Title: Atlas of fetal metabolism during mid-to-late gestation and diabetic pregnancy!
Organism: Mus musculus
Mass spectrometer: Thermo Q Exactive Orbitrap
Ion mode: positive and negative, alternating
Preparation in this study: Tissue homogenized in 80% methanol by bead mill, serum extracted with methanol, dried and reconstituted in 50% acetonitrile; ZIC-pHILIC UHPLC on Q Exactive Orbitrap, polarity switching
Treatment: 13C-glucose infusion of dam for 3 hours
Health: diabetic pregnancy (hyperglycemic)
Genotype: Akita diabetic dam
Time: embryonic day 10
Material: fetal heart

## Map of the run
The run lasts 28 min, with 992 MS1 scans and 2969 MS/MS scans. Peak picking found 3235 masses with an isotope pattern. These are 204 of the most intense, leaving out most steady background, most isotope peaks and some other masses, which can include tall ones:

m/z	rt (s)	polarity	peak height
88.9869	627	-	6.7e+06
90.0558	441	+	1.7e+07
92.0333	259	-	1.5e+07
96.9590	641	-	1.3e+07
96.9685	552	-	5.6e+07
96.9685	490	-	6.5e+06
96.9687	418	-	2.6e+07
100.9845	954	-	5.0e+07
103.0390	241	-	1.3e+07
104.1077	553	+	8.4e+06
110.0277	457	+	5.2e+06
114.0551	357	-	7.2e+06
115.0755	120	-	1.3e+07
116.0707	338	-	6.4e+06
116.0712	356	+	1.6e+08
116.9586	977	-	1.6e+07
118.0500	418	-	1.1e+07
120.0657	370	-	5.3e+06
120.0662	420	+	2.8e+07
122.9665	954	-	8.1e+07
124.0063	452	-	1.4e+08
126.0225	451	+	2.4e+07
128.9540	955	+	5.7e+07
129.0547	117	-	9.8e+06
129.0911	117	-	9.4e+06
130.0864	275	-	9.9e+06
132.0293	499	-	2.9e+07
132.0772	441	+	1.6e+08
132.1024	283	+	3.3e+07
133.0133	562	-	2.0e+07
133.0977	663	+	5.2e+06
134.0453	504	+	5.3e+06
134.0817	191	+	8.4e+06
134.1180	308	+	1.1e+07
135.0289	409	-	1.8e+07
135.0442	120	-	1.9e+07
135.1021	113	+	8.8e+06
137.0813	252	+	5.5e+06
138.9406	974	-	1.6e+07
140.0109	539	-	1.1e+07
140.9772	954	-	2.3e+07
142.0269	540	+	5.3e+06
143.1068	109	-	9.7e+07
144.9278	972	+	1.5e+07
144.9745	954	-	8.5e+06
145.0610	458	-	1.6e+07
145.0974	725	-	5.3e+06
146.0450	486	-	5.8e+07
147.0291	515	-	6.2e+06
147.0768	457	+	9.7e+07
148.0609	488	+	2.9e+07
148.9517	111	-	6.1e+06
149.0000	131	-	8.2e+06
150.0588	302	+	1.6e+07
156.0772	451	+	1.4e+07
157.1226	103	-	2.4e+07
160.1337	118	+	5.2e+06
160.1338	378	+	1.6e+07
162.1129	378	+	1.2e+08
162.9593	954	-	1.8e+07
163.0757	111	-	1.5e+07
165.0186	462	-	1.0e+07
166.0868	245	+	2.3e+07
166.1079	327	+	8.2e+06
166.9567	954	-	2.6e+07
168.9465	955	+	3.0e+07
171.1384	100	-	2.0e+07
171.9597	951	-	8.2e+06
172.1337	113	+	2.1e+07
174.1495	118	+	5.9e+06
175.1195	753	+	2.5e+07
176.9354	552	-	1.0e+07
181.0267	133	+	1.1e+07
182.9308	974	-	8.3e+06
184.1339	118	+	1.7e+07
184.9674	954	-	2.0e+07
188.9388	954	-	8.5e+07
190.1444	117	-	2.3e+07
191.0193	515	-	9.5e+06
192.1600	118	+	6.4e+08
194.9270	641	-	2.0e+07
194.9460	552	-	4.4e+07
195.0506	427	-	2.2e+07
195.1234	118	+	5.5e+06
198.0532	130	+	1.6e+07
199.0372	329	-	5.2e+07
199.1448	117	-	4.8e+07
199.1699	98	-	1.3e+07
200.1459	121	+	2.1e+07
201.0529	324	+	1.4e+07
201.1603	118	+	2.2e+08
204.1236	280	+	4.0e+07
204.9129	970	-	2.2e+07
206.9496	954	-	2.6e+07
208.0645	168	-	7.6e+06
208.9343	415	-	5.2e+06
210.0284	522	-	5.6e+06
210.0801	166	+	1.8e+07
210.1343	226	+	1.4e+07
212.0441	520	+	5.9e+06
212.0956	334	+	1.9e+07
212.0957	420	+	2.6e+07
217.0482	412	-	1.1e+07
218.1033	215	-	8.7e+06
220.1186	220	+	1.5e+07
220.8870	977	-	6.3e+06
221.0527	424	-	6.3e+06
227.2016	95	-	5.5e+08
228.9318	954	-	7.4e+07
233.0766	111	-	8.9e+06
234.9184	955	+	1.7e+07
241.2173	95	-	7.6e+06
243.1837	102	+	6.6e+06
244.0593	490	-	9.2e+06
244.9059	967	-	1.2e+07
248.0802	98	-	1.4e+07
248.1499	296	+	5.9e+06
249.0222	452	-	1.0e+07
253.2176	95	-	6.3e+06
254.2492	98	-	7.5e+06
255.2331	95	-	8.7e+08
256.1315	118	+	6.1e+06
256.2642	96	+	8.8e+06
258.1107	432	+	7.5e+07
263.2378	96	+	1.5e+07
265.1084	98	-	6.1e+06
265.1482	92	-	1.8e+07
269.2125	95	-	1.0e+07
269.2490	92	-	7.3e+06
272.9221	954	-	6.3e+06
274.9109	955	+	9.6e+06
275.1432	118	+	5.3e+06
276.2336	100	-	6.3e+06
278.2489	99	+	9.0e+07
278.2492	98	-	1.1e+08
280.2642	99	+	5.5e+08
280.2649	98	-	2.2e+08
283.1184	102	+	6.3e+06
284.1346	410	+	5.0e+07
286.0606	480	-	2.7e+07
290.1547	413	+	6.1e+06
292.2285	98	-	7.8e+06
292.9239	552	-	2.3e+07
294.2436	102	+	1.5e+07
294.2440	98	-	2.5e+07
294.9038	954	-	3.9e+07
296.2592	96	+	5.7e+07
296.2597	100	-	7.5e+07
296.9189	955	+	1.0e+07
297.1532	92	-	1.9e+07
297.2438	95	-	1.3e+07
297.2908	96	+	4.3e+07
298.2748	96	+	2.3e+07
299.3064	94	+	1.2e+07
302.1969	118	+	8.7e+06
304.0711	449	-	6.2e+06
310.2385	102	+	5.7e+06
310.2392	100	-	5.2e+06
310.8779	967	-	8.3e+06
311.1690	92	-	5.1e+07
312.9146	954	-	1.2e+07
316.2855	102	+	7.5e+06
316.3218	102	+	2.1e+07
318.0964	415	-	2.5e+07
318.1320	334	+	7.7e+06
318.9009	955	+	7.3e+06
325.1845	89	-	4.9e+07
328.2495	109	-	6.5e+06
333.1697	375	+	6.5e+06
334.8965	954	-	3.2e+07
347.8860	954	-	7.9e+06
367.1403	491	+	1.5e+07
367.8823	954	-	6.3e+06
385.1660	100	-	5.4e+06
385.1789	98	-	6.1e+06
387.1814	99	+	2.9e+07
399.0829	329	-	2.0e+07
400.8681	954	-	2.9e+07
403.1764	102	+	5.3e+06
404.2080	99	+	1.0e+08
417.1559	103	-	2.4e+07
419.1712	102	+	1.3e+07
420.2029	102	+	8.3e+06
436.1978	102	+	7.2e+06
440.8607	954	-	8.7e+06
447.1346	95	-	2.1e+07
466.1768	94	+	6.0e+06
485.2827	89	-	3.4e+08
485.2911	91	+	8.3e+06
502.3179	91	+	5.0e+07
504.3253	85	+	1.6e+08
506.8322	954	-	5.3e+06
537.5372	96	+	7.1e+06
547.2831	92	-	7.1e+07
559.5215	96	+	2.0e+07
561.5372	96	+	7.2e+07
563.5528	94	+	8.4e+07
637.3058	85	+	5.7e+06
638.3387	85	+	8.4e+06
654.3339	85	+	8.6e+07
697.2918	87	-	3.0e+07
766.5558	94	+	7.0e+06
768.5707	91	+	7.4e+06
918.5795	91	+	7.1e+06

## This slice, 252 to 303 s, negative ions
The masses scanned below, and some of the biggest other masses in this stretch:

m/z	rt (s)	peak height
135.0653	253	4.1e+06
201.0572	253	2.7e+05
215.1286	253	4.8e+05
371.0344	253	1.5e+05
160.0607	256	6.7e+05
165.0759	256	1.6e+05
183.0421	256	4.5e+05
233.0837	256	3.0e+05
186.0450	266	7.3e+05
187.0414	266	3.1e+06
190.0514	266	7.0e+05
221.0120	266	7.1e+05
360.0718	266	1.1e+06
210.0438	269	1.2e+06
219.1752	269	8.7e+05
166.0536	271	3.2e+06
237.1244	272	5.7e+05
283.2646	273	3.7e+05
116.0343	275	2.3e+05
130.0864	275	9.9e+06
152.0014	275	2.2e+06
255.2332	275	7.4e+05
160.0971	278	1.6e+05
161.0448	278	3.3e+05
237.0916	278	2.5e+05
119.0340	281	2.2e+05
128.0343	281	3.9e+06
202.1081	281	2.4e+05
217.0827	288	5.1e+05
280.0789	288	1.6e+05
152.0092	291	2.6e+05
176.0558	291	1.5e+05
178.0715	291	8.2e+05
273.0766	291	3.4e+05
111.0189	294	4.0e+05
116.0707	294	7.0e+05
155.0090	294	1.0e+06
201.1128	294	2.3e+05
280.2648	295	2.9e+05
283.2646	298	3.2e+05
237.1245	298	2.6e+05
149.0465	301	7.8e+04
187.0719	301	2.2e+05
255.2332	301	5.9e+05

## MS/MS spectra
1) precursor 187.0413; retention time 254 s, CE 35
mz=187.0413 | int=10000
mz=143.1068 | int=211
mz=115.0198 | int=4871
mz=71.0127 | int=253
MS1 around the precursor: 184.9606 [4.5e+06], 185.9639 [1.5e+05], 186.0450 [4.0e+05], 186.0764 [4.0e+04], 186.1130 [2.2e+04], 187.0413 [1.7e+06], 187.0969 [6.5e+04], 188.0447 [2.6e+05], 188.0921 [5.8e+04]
Ranked ion formulas (unconfirmed): C11H7O3-, score 0.51. If right, neutral C11H8O3, [M-H]-.

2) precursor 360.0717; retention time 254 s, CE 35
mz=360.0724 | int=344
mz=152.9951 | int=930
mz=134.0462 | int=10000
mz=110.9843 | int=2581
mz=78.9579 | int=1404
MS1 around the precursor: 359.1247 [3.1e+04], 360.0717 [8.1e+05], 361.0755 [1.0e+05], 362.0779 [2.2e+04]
[M-H]- of C11H16N5O7P, probably COP(=O)(O)OCC1OC(n2cnc3c(N)ncnc32)C(O)C1O. Estimated probability 0.72. Class: Purine nucleotides.
Chance of each structure for C11H16N5O7P [M-H]-: 72% COP(=O)(O)OCC1OC(n2cnc3c(N)ncnc32)C(O)C1O; 3% COP(=O)(O)OC1C(CO)OC(n2cnc3c(N)ncnc32)C1O; 25% none of these
Assigned peaks: 134.0462 C4H8NO4-; 360.0724 C11H15N5O7P- precursor

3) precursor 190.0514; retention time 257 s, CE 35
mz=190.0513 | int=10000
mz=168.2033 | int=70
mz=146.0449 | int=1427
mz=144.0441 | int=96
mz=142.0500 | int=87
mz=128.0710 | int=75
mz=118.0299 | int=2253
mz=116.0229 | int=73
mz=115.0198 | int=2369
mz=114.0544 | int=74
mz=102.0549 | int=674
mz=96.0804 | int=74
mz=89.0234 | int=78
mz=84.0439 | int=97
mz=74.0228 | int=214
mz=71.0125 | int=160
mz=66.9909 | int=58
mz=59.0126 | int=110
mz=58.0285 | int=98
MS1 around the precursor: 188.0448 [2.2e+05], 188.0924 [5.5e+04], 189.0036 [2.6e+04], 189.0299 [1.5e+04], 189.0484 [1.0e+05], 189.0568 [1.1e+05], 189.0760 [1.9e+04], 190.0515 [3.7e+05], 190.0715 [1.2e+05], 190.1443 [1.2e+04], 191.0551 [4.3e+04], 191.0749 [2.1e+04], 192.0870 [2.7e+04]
Likely formula C10H9NO3 ([M-H]-, ion C10H8NO3-). Estimated probability 0.72.
Assigned peaks: 118.0299 C7H4NO- loss of C3H4O2; 190.0513 C10H8NO3- precursor

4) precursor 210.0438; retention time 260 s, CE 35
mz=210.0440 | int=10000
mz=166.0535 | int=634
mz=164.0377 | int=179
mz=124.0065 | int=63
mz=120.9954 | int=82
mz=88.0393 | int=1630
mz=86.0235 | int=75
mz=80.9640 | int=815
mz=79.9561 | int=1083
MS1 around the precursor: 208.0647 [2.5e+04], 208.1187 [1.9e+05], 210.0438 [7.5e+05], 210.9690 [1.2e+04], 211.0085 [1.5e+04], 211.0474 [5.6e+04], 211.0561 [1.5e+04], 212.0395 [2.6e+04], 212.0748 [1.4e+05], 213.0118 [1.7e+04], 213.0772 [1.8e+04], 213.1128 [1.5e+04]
Precursor loses CO2 to 166.0535, CH2O2 to 164.0377.

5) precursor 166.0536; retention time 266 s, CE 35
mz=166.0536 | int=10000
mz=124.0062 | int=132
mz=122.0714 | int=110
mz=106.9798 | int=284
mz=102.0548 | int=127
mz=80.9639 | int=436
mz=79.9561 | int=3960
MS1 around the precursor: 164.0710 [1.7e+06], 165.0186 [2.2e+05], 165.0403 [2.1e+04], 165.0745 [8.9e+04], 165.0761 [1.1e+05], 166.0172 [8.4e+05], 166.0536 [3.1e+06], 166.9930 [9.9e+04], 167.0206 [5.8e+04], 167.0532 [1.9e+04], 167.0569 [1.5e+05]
Reads as inorganic or metal-containing ion. A better scan would help confirm this. Estimated probability 0.75.

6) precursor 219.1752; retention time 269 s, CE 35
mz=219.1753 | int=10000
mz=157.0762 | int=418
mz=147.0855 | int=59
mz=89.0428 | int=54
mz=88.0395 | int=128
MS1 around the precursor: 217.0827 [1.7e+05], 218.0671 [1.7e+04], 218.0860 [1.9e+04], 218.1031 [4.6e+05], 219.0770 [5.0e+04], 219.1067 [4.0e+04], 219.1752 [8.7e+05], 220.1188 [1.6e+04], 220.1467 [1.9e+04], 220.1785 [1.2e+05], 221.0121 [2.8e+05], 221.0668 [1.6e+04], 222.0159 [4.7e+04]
Best ion formula, uncertain: C15H23O-. A better scan would help confirm this.

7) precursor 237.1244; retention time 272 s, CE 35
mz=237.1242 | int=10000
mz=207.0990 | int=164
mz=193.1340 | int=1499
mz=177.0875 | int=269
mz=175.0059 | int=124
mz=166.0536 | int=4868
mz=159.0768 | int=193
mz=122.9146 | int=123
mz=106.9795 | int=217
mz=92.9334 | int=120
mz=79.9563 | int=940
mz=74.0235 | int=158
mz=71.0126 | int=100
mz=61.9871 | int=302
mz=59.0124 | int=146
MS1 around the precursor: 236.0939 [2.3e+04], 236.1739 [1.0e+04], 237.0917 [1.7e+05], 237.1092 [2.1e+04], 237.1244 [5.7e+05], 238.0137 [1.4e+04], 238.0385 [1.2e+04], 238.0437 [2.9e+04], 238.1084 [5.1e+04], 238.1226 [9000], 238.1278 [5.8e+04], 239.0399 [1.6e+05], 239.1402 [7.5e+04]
Best ion formula, uncertain: C12H17N2O3-. A better scan would help confirm this.

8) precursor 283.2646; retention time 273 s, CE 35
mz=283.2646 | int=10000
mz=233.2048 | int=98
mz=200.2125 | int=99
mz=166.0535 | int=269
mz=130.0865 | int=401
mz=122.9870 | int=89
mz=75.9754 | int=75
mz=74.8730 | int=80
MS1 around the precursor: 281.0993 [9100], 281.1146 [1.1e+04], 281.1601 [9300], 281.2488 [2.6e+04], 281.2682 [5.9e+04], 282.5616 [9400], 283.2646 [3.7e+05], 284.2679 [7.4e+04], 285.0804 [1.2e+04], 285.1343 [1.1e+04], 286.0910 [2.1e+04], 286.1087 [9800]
Best ion formula, uncertain: C18H35O2-.

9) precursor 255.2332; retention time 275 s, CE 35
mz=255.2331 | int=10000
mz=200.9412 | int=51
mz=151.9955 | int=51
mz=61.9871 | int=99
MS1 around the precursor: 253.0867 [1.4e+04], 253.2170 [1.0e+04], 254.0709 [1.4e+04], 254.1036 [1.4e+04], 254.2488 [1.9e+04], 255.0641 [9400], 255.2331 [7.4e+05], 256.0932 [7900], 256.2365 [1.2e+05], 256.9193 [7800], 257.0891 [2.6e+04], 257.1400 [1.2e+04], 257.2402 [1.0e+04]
Best ion formula, uncertain: C16H31O2-.

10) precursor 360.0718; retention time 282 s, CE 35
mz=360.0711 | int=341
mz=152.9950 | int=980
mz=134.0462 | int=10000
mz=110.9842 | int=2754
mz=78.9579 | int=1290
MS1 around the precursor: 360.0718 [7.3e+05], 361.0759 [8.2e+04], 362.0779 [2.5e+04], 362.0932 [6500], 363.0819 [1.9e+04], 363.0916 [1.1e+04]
[M-H]- of C11H16N5O7P, probably COP(=O)(O)OCC1OC(n2cnc3c(N)ncnc32)C(O)C1O. Estimated probability 0.72. Class: Purine nucleotides.
Chance of each structure for C11H16N5O7P [M-H]-: 72% COP(=O)(O)OCC1OC(n2cnc3c(N)ncnc32)C(O)C1O; 3% COP(=O)(O)OC1C(CO)OC(n2cnc3c(N)ncnc32)C1O; 25% none of these
Assigned peaks: 134.0462 C4H8NO4-; 360.0711 C11H15N5O7P- precursor

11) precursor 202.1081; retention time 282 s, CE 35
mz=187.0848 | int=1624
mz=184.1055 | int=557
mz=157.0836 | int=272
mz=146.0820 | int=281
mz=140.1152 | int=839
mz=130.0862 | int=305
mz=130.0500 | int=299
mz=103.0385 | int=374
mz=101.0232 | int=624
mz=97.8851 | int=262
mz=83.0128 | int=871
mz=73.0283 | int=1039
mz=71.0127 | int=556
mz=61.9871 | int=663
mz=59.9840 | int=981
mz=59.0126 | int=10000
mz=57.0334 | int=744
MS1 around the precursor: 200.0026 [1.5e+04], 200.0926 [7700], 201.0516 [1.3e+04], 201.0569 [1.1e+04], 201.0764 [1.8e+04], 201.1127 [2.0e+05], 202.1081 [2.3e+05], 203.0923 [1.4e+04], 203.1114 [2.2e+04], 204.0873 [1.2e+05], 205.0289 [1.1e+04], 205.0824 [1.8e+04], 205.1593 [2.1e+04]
Likely formula C9H17NO4 ([M-H]-, ion C9H16NO4-).

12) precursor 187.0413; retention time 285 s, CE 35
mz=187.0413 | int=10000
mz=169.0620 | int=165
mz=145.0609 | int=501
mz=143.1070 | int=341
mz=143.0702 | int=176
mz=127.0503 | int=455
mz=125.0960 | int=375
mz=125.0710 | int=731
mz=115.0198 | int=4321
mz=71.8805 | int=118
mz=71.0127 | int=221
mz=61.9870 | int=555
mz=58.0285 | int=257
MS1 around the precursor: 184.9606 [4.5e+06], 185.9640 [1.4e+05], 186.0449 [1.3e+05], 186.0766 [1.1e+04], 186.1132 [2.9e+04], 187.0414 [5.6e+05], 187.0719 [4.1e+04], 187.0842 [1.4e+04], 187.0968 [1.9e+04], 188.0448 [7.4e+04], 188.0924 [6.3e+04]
Ranked ion formulas (unconfirmed): C11H7O3-, score 0.45.

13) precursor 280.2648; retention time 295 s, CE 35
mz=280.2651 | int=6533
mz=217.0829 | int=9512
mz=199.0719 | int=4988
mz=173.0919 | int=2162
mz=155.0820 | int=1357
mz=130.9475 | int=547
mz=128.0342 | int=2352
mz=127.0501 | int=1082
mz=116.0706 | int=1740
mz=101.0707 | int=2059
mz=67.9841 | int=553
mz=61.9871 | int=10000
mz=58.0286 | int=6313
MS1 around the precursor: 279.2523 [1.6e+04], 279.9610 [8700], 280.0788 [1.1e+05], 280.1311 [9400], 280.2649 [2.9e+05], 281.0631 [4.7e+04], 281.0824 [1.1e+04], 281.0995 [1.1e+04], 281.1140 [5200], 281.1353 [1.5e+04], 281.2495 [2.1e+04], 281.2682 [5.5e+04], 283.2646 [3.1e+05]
Best ion formula, uncertain: C18H34NO-. A better scan would help confirm this. Much of the strong signal is not assigned to this ion.

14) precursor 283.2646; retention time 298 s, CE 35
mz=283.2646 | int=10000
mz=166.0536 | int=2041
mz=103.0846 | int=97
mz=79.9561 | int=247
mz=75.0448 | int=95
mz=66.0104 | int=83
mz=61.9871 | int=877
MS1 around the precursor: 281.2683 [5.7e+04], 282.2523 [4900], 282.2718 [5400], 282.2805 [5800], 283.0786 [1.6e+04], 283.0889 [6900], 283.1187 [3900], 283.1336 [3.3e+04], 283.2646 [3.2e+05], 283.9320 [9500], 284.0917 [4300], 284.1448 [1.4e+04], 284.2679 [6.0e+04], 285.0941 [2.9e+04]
Best ion formula, uncertain: C18H35O2-.

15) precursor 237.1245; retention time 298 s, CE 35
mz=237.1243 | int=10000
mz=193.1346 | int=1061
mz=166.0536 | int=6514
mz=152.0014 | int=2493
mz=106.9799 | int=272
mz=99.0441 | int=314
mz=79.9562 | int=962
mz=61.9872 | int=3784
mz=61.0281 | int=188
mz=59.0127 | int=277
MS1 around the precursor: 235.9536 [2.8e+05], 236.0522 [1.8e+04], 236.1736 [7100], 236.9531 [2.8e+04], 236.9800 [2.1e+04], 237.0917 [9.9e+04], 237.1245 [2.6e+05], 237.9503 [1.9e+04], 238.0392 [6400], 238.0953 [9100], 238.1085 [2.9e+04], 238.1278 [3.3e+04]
Best ion formula, uncertain: C12H17N2O3-. A better scan would help confirm this.

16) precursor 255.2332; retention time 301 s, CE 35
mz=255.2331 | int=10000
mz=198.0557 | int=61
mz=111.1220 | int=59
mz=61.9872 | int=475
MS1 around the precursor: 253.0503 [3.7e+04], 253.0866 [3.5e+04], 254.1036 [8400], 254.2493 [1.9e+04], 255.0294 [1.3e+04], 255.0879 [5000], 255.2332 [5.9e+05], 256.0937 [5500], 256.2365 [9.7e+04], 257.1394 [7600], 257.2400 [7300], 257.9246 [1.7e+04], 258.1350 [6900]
Best ion formula, uncertain: C16H31O2-.

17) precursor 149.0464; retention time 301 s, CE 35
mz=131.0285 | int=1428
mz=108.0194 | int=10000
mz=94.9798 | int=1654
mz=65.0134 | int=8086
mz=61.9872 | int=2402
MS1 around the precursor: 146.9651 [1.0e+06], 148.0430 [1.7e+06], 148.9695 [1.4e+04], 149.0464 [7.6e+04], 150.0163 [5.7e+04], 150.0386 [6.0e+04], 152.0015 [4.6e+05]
Composition C5H9O5-; not identified further. A better scan would help confirm this. Much of the strong signal is not assigned to this ion.

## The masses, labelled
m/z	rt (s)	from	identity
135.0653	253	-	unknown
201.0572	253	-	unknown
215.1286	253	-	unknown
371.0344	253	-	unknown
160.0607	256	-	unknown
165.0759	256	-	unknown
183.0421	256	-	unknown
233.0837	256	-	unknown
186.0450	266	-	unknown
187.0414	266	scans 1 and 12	unknown
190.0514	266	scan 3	probably C10H9NO3 [M-H]-
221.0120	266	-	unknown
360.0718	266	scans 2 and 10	likely COP(=O)(O)OCC1OC(n2cnc3c(N)ncnc32)C(O)C1O, C11H16N5O7P [M-H]-
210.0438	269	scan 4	unknown
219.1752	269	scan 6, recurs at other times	tentatively C15H23O- (perhaps background, or a peak's tail)
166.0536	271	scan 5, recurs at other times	probably an inorganic or metal-containing ion (perhaps background, or a peak's tail)
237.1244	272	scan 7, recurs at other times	tentatively C12H17N2O3- (perhaps background, or a peak's tail)
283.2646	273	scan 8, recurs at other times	tentatively C18H35O2- (perhaps background, or a peak's tail)
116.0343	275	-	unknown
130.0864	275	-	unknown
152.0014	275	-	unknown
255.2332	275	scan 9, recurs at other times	tentatively C16H31O2- (perhaps background, or a peak's tail)
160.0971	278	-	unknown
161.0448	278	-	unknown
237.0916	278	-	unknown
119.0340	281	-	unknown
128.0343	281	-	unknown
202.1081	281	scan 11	probably C9H17NO4 [M-H]-
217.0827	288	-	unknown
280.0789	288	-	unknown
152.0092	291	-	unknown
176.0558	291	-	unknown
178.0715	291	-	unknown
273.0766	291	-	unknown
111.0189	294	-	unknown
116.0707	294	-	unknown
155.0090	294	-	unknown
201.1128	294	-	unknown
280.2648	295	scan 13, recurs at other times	tentatively C18H34NO- (the spectrum may be mixed) (perhaps background, or a peak's tail)
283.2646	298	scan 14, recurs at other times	tentatively C18H35O2- (perhaps background, or a peak's tail)
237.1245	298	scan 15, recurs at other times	tentatively C12H17N2O3- (perhaps background, or a peak's tail)
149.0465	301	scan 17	probably C5H9O5- (the spectrum may be mixed)
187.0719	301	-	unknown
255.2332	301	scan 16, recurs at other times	tentatively C16H31O2- (perhaps background, or a peak's tail)